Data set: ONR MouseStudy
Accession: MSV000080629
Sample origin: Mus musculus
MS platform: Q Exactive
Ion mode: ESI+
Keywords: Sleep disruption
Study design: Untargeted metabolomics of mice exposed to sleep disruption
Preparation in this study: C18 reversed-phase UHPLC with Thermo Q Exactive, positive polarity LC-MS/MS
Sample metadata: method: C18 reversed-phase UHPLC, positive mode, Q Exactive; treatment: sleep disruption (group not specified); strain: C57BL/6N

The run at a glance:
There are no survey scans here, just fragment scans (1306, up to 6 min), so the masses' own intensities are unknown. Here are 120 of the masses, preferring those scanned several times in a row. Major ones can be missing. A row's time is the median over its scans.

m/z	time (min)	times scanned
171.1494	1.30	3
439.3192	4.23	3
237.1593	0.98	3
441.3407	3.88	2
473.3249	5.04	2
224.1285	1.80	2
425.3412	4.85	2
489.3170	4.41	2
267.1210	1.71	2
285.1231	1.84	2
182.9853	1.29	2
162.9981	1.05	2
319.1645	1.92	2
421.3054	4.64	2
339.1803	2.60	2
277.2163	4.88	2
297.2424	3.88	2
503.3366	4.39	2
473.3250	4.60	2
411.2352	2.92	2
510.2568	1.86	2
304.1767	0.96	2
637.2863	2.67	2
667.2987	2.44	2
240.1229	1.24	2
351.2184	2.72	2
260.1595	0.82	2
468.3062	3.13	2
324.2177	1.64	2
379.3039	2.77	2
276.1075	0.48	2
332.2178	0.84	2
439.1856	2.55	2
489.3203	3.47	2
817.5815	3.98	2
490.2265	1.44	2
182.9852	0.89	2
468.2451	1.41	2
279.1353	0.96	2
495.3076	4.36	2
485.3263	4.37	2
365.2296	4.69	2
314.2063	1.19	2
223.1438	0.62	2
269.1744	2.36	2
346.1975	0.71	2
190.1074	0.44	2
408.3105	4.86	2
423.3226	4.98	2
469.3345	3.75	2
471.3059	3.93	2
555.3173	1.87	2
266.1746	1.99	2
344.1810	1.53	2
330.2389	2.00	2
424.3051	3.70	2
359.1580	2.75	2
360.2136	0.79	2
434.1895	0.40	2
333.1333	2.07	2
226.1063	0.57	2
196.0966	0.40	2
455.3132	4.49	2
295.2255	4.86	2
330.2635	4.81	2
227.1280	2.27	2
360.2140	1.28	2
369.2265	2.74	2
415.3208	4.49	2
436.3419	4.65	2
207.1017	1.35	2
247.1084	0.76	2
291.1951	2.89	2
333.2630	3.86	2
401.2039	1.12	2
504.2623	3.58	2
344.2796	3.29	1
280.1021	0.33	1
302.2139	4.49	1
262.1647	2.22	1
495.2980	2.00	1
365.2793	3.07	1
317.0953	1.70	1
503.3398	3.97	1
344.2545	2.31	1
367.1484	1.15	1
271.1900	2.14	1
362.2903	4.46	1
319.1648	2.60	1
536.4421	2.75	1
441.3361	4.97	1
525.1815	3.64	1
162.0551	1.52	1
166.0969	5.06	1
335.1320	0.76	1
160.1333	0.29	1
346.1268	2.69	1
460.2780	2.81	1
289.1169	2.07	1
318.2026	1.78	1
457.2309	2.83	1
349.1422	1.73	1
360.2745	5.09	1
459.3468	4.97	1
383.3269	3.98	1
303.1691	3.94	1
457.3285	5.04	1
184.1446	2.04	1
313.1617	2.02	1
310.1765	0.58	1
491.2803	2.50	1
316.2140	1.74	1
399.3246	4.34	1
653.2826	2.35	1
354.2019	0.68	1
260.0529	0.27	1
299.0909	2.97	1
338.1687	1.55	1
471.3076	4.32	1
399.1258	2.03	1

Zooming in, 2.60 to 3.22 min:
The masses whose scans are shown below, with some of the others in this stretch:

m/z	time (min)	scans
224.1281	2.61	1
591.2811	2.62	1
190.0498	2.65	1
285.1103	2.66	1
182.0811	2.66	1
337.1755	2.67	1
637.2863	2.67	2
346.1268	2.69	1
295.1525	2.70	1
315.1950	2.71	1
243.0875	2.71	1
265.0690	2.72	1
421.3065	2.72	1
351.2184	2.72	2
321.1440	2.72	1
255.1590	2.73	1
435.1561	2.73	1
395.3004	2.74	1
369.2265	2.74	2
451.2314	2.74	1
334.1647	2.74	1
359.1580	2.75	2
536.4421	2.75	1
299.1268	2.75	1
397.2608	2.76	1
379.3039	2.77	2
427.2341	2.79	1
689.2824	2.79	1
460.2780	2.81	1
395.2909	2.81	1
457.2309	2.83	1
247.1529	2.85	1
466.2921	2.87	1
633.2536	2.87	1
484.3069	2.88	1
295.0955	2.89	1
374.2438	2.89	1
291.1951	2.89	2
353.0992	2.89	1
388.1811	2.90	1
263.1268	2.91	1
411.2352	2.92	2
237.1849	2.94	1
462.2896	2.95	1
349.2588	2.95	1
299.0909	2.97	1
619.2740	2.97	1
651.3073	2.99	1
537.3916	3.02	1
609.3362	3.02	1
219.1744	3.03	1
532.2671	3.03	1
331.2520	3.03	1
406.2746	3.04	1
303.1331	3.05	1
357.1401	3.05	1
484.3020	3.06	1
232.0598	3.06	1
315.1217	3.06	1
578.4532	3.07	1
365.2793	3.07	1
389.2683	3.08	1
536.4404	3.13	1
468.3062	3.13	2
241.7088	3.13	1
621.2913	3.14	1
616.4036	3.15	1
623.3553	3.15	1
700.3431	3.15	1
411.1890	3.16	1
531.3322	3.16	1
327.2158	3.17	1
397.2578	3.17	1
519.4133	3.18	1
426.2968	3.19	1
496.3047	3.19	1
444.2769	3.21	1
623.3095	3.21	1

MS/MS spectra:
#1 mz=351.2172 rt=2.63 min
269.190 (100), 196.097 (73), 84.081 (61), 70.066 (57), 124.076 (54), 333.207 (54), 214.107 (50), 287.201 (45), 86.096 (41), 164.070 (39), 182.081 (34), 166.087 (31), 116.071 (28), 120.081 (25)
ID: Losses from the precursor: H2O to 333.207, CH2O2 + H2O to 287.201. By mass alone: 120.081 C8H10N+, 116.071 C5H10NO2+, 86.096 C5H12N+, 84.081 C5H10N+, 70.066 C4H8N+. Possible markers: 120.081 (phenylalanine immonium), 86.096 (leucine or isoleucine immonium), 84.081 (lysine or pipecolate immonium).

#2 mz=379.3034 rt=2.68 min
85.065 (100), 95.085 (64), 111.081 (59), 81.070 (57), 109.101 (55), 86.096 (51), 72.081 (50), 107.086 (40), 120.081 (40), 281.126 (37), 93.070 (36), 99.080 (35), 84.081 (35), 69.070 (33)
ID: By mass alone: 120.081 C8H10N+, 109.101 C8H13+, 107.086 C8H11+, 95.085 C7H11+, 93.070 C7H9+, 86.096 C5H12N+, 84.081 C5H10N+, 81.070 C6H9+, 72.081 C4H10N+, 69.070 C5H9+. Possible markers: 120.081 (phenylalanine immonium), 86.096 (leucine or isoleucine immonium), 84.081 (lysine or pipecolate immonium).

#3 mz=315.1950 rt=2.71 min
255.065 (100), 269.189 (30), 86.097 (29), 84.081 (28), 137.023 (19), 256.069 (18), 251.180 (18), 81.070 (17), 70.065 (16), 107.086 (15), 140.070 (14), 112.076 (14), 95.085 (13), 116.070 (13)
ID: Losses from the precursor: CH2O2 to 269.189, CH2O2 + H2O to 251.180. By mass alone: 107.086 C8H11+, 95.085 C7H11+, 86.097 C5H12N+, 84.081 C5H10N+, 81.070 C6H9+, 70.065 C4H8N+. Possible markers: 86.097 (leucine or isoleucine immonium), 84.081 (lysine or pipecolate immonium), 70.065 (proline immonium).

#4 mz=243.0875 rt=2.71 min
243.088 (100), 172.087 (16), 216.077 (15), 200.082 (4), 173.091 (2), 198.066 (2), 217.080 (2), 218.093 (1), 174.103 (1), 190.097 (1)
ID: lumichrome, C12H10N4O2, [M+H]+, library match (level 2). SMILES Cc1cc2nc3[nH]c(=O)[nH]c(=O)c3nc2cc1C. Compound class: Pteridines and derivatives.
Fragment ions: 172.087: C10H10N3+; 198.066: C11H8N3O+; 200.082: C11H10N3O+; 216.077: C11H10N3O2+; 243.088: precursor

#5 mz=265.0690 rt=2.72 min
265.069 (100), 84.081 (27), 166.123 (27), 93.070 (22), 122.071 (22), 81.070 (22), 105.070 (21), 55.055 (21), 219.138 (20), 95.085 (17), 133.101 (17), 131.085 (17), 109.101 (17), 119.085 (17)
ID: Comes out with scan 4, and the two masses fit one molecule, C12H10N4O2, as [M+H]+ there and [M+Na]+ here. The ion is then C12H10N4NaO2+.

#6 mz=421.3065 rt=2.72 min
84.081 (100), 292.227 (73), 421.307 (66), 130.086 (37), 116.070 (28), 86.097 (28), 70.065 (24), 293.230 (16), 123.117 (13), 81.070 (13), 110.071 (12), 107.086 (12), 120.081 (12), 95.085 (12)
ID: Ranked ion formulas (unconfirmed): C24H41N2O4+ 0.60. Top candidate: [M+H]+ of C24H40N2O4. Assuming C24H41N2O4+: peaks explained: 292.227 C18H30NO2+, 130.086 C6H12NO2+, 123.117 C9H15+, 120.081 C8H10N+, 116.070 C5H10NO2+, 107.086 C8H11+, 95.085 C7H11+, 86.097 C5H12N+, 84.081 C5H10N+, 81.070 C6H9+, 70.065 C4H8N+.

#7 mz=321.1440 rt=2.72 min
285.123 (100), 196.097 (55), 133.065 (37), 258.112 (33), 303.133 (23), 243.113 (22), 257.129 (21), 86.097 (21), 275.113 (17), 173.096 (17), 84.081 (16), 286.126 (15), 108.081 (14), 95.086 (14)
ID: Best ion formula, uncertain: C16H21N2O5+. (p = 0.78).
Fragment ions: 84.081: C5H10N+; 86.097: C5H12N+; 95.086: C7H11+; 108.081: C7H10N+; 133.065: C9H9O+; 173.096: C12H13O+; 196.097: C10H14NO3+; 243.113: C14H15N2O2+; 257.129: C15H17N2O2+; 258.112: C15H16NO3+; 285.123: C16H17N2O3+; 303.133: C16H19N2O4+

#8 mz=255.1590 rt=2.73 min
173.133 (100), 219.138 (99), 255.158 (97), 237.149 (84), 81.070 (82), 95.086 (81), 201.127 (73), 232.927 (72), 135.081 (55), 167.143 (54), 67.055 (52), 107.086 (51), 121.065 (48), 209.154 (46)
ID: Losses from the precursor: H2O to 237.149, 2 H2O to 219.138, CH2O2 to 209.154, 3 H2O to 201.127. By mass alone: 107.086 C8H11+, 95.086 C7H11+, 81.070 C6H9+, 67.055 C5H7+.

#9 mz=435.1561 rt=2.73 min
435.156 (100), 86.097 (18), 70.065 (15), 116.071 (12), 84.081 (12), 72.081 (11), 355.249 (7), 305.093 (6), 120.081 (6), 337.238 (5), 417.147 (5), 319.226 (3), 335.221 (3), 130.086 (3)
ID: Likely formula C19H28N2O6S ([M+Na]+, ion C19H28N2NaO6S+). A better scan would help confirm this. (p = 0.82).
Fragment ions: 70.065: C4H8N+; 72.081: C4H10N+; 84.081: C5H10N+; 86.097: C5H12N+; 116.071: C5H10NO2+; 120.081: C8H10N+; 130.086: C6H12NO2+; 305.093: C13H18N2NaO3S+; 417.147: C19H26N2NaO5S+; 435.156: precursor
Possible structures for C19H28N2O6S [M+Na]+ (probability): CC(C)(CO)C(O)C(=O)NCCC(=O)NCCSC(=O)C(O)c1ccccc1 (in silico) (0.13); CC(C)(CO)C(O)C(=O)NCCC(=O)NCCSC(=O)Cc1ccc(O)cc1 (in silico) (0.04); none of these (0.83)

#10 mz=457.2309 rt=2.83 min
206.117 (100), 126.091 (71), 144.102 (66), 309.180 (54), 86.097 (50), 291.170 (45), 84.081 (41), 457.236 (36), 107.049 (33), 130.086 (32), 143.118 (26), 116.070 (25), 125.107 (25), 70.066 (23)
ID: By mass alone: 125.107 C7H13N2+, 116.070 C5H10NO2+, 86.097 C5H12N+, 84.081 C5H10N+, 70.066 C4H8N+. Possible markers: 86.097 (leucine or isoleucine immonium), 84.081 (lysine or pipecolate immonium), 70.066 (proline immonium).

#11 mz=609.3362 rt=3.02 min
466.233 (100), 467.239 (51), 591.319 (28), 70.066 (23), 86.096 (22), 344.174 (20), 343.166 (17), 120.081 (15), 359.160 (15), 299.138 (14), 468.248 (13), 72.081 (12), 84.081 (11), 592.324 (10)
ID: By mass alone: 120.081 C8H10N+, 86.096 C5H12N+, 84.081 C5H10N+, 72.081 C4H10N+, 70.066 C4H8N+. Possible markers: 120.081 (phenylalanine immonium), 86.096 (leucine or isoleucine immonium), 70.066 (proline immonium).

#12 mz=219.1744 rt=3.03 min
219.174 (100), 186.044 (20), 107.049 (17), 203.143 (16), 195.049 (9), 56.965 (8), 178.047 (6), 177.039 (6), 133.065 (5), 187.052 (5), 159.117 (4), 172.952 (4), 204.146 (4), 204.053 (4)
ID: By mass alone: 159.117 C12H15+.

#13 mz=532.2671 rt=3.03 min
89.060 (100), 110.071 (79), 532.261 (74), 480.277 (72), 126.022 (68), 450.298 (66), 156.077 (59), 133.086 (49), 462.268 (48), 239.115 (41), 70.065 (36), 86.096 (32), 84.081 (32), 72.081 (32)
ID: By mass alone: 89.060 C4H9O2+, 86.096 C5H12N+, 84.081 C5H10N+, 72.081 C4H10N+, 70.065 C4H8N+. Possible markers: 89.060 (polyethylene glycol unit), 86.096 (leucine or isoleucine immonium), 84.081 (lysine or pipecolate immonium).

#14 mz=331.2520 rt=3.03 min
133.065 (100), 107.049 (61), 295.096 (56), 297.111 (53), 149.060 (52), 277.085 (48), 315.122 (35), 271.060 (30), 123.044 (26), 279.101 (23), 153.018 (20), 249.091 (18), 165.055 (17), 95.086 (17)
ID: By mass alone: 95.086 C7H11+.

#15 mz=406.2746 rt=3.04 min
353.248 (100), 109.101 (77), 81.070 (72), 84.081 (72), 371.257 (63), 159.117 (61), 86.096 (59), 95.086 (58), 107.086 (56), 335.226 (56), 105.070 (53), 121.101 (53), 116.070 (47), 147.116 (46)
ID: Ranked ion formulas (unconfirmed): C27H36NO2+ 0.56. Assuming C27H36NO2+: fragment formulas: 353.248 C24H33O2+, 159.117 C12H15+, 147.116 C11H15+, 116.070 C5H10NO2+, 109.101 C8H13+, 107.086 C8H11+, 105.070 C8H9+, 95.086 C7H11+, 86.096 C5H12N+, 84.081 C5H10N+, 81.070 C6H9+.

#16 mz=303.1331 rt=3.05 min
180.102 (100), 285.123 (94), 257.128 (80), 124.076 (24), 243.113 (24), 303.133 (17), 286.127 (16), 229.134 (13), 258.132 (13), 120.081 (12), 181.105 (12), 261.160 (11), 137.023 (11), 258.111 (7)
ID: Ion formula C16H19N2O4+; adduct and structure open. A better scan would help confirm this. (p = 0.95).
Fragment ions: 120.081: C8H10N+; 124.076: C7H10NO+; 137.023: C7H5O3+; 180.102: C10H14NO2+; 229.134: C14H17N2O+; 243.113: C14H15N2O2+; 257.128: C15H17N2O2+; 258.111: C15H16NO3+; 285.123: C16H17N2O3+; 303.133: precursor

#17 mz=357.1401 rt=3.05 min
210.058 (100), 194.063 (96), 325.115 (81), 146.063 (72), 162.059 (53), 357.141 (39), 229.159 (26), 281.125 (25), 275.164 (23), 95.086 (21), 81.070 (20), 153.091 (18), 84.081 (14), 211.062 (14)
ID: Best ion formula, uncertain: C17H22N2NaO5+. This ion alone may not settle the call.

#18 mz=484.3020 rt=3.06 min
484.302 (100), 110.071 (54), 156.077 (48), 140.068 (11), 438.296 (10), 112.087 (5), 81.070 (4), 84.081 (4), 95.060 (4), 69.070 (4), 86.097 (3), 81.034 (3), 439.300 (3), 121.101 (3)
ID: Likely formula C24H41N3O7 ([M+H]+, ion C24H42N3O7+). (p = 0.76). Likely class: Carboxylic acids and derivatives.
Fragment ions: 69.070: C5H9+; 81.034: C5H5O+; 81.070: C6H9+; 84.081: C5H10N+; 86.097: C5H12N+; 95.060: C5H7N2+; 110.071: C5H8N3+; 112.087: C5H10N3+; 156.077: C6H10N3O2+; 438.296: C23H40N3O5+; 484.302: precursor
Possible structures for C24H41N3O7 [M+H]+ (probability): CC(CCCCCCCCCC(=O)NC(Cc1cnc[nH]1)C(=O)O)OC1OC(C)C(O)CC1O (in silico) (0.11); none of these (0.89)

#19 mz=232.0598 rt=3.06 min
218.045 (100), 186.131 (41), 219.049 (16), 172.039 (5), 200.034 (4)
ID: Best ion formula, uncertain: C12H10NO4+. (p = 0.59).
Fragment ions: 172.039: C10H6NO2+; 200.034: C11H6NO3+; 218.045: C11H8NO4+

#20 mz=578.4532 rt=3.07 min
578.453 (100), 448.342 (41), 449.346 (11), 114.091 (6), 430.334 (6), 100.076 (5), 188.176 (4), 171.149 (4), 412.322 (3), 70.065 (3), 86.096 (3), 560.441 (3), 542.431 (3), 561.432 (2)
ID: Tentatively CC(=O)NCCCCNCCCNC(=O)CCC(C)C1CCC2C3C(O)C(O)C4CC(O)CCC4(C)C3CCC12C (C33H59N3O5, [M+H]+). (p = 0.54). Likely class: Steroids and steroid derivatives.
Fragment ions: 70.065: C4H8N+; 86.096: C5H12N+; 100.076: C5H10NO+; 114.091: C6H12NO+; 171.149: C9H19N2O+; 188.176: C9H22N3O+; 430.334: C27H44NO3+; 448.342: C27H46NO4+; 542.431: C33H56N3O3+; 560.441: C33H58N3O4+; 578.453: precursor
Possible structures for C33H59N3O5 [M+H]+ (probability): CC(=O)NCCCCNCCCNC(=O)CCC(C)C1CCC2C3C(O)C(O)C4CC(O)CCC4(C)C3CCC12C (0.54); N-acetyl-spermidine-CA, CC(=O)NCCCCNCCCNC(=O)CCC(C)C1CCC2C3C(O)CC4CC(O)CCC4(C)C3CC(O)C12C (0.05); none of these (0.41)

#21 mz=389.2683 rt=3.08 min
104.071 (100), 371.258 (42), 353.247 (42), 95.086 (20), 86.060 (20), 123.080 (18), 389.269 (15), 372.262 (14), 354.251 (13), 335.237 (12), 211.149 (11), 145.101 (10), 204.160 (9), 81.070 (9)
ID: Best ion formula, uncertain: C24H37O4+.

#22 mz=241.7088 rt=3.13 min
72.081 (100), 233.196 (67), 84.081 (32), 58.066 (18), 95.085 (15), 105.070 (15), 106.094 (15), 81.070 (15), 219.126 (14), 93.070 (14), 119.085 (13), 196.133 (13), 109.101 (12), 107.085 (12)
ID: No confident match or formula.

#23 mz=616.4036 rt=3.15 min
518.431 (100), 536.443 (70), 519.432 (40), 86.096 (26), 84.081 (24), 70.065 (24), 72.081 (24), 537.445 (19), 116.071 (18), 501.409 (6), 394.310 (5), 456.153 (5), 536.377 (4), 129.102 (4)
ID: Likely formula C31H57N3O7S ([M+H]+, ion C31H58N3O7S+). (p = 0.82). Likely class: Steroids and steroid derivatives.
Fragment ions: 70.065: C4H8N+; 72.081: C4H10N+; 84.081: C5H10N+; 86.096: C5H12N+; 116.071: C5H10NO2+; 129.102: C6H13N2O+; 394.310: C19H44N3O3S+; 501.409: C28H57N2O3S+; 518.431: C31H56N3O3+; 536.443: C31H58N3O4+
Possible structures for C31H57N3O7S [M+H]+ (probability): CC(CCC(=O)NCCCCNCCCN)C1CCC2C3C(O)CC4CC(OS(=O)(=O)O)CCC4(C)C3CC(O)C12C (in silico) (0.07); CC(CCC(=O)NCCCNCCCCN)C1CCC2C3C(O)CC4CC(OS(=O)(=O)O)CCC4(C)C3CC(O)C12C (in silico) (0.07); none of these (0.86)

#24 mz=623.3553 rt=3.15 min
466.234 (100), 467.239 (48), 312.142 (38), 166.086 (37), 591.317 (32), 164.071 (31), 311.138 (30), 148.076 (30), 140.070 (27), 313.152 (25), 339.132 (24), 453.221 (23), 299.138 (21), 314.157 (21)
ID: Unassigned.

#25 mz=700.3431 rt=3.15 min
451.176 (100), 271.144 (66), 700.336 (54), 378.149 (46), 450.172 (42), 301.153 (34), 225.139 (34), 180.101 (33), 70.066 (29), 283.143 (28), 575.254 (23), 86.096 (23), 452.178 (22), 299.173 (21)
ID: By mass alone: 86.096 C5H12N+, 70.066 C4H8N+. Possible markers: 86.096 (leucine or isoleucine immonium), 70.066 (proline immonium).

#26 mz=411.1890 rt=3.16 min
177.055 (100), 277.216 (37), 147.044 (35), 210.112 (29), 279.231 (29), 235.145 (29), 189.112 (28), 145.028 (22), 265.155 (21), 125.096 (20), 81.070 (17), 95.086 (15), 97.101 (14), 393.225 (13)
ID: [M+H]+ of C23H26N2O5; a weak lead is COc1cc(C=CC(=O)NCCCCNC(=O)C=Cc2ccc(O)cc2)ccc1O or something close to it. (p = 0.51). Likely class: Cinnamic acids and derivatives.
Fragment ions: 81.070: C6H9+; 95.086: C7H11+; 97.101: C7H13+; 125.096: C8H13O+; 145.028: C9H5O2+; 147.044: C9H7O2+; 177.055: C10H9O3+; 189.112: C9H17O4+; 210.112: C11H16NO3+; 235.145: C13H19N2O2+; 265.155: C14H21N2O3+
Possible structures for C23H26N2O5 [M+H]+ (probability): COc1cc(C=CC(=O)NCCCCNC(=O)C=Cc2ccc(O)cc2)ccc1O (0.24); Coumaroyl feruloylputrescine, COc1cc(C=CC(=O)N(CCCCN)C(=O)C=Cc2ccc(O)cc2)ccc1O (0.03); none of these (0.73)

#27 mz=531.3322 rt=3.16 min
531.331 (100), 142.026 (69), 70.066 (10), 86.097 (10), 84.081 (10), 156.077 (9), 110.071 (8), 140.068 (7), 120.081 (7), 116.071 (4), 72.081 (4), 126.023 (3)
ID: By mass alone: 120.081 C8H10N+, 116.071 C5H10NO2+, 86.097 C5H12N+, 84.081 C5H10N+, 72.081 C4H10N+, 70.066 C4H8N+.

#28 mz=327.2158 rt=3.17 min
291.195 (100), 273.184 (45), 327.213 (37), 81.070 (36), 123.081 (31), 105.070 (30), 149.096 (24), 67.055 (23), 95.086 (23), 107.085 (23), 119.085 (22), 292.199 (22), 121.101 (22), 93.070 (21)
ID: Losses from the precursor: 2 H2O to 291.195, 3 H2O to 273.184. By mass alone: 119.085 C9H11+, 107.085 C8H11+, 105.070 C8H9+, 95.086 C7H11+, 93.070 C7H9+, 81.070 C6H9+, 67.055 C5H7+.

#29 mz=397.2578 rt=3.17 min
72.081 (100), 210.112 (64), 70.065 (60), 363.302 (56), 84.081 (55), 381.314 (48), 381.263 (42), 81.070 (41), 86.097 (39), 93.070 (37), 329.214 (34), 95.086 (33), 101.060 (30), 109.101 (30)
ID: By mass alone: 109.101 C8H13+, 95.086 C7H11+, 93.070 C7H9+, 86.097 C5H12N+, 84.081 C5H10N+, 81.070 C6H9+, 72.081 C4H10N+, 70.065 C4H8N+. Possible markers: 86.097 (leucine or isoleucine immonium), 84.081 (lysine or pipecolate immonium), 70.065 (proline immonium).

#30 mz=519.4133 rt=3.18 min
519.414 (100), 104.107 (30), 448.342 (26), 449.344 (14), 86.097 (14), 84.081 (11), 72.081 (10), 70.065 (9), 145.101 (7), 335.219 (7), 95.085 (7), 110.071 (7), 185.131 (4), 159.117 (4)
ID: By mass alone: 159.117 C12H15+, 145.101 C11H13+, 104.107 C5H14NO+, 95.085 C7H11+, 86.097 C5H12N+, 84.081 C5H10N+, 72.081 C4H10N+, 70.065 C4H8N+. Possible markers: 104.107 (choline), 86.097 (leucine or isoleucine immonium), 84.081 (lysine or pipecolate immonium).

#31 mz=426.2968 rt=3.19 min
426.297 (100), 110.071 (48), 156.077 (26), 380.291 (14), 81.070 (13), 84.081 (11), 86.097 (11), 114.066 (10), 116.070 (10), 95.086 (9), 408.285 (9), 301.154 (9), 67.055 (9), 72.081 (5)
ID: Ranked ion formulas (unconfirmed): C22H40N3O5+ 0.85. Top candidate: [M+H]+ of C22H39N3O5. Assuming C22H40N3O5+: fragments: 408.285 C22H38N3O4+, 380.291 C21H38N3O3+, 156.077 C6H10N3O2+, 116.070 C5H10NO2+, 114.066 C4H8N3O+, 110.071 C5H8N3+, 95.086 C7H11+, 86.097 C5H12N+, 84.081 C5H10N+, 81.070 C6H9+, 72.081 C4H10N+, 67.055 C5H7+. Losses from the precursor: H2O to 408.285, CH2O2 to 380.291.

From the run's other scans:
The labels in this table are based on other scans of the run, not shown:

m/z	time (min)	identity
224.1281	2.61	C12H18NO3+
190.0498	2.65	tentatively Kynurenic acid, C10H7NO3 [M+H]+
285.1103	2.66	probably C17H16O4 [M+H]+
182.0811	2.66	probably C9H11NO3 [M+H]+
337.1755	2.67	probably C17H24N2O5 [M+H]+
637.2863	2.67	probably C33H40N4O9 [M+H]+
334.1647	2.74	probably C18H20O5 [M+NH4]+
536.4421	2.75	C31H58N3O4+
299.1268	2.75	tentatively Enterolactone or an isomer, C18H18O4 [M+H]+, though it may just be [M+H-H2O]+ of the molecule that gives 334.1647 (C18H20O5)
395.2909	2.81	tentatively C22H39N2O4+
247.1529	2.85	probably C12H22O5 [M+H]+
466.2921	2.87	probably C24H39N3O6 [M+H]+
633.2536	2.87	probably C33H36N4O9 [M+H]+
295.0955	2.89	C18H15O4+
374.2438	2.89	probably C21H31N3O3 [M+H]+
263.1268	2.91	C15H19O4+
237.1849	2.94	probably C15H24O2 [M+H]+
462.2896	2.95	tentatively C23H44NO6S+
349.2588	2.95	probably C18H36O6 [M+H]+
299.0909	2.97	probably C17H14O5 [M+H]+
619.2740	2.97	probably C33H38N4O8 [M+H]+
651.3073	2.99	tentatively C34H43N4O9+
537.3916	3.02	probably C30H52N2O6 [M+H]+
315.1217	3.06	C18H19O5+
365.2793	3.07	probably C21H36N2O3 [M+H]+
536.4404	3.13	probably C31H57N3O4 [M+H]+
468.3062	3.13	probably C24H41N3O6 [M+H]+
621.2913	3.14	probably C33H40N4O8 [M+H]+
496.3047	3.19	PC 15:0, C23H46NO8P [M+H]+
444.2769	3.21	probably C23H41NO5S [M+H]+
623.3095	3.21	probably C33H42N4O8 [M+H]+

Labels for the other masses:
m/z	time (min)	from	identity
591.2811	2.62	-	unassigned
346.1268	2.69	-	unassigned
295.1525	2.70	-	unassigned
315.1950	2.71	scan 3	unassigned
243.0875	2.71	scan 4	putatively lumichrome, C12H10N4O2 [M+H]+
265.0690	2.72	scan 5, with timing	probably [M+Na]+ of the molecule that gives 243.0875 (putatively lumichrome)
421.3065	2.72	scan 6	unassigned
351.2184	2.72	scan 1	unassigned
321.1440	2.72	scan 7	tentatively C16H21N2O5+
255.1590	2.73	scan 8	unassigned
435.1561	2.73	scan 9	probably C19H28N2O6S [M+Na]+
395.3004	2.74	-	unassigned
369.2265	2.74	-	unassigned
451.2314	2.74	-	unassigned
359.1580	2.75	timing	probably [M+Na]+ of the molecule that gives 337.1755 (C17H24N2O5)
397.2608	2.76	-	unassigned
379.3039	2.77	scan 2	unassigned
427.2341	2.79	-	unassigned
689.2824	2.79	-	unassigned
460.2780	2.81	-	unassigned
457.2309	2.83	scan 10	unassigned
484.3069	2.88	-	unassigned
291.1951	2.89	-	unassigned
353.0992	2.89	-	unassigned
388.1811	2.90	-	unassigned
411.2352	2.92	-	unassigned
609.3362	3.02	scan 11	unassigned
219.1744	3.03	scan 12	unassigned
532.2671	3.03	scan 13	unassigned
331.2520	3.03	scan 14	unassigned
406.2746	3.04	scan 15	unassigned
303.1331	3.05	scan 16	probably C16H19N2O4+
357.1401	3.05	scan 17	tentatively C17H22N2NaO5+
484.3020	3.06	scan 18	probably C24H41N3O7 [M+H]+
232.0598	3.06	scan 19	tentatively C12H10NO4+
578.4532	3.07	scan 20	tentatively CC(=O)NCCCCNCCCNC(=O)CCC(C)C1CCC2C3C(O)C(O)C4CC(O)CCC4(C)C3CCC12C, C33H59N3O5 [M+H]+
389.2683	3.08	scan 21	tentatively C24H37O4+
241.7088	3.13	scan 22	unassigned
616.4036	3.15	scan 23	probably C31H57N3O7S [M+H]+
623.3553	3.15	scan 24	unassigned
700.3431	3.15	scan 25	unassigned
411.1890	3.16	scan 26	tentatively COc1cc(C=CC(=O)NCCCCNC(=O)C=Cc2ccc(O)cc2)ccc1O or an isomer, C23H26N2O5 [M+H]+
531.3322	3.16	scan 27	unassigned
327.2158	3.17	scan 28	unassigned
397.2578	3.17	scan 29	unassigned
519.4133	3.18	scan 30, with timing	probably [M+H-NH3]+ of the molecule that gives 536.4404 (C31H57N3O4)
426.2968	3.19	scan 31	unassigned

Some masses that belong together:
- At 2.67 min, 2 masses probably come from one molecule, C17H24N2O5: 337.1755 [M+H]+ and 359.1580 [M+Na]+.
- At 2.71 min, 2 masses probably come from one molecule, putatively lumichrome (C12H10N4O2): 243.0875 [M+H]+ and 265.0690 [M+Na]+.
- At 3.13 min, 2 masses probably come from one molecule, C31H57N3O4: 536.4404 [M+H]+ and 519.4133 [M+H-NH3]+.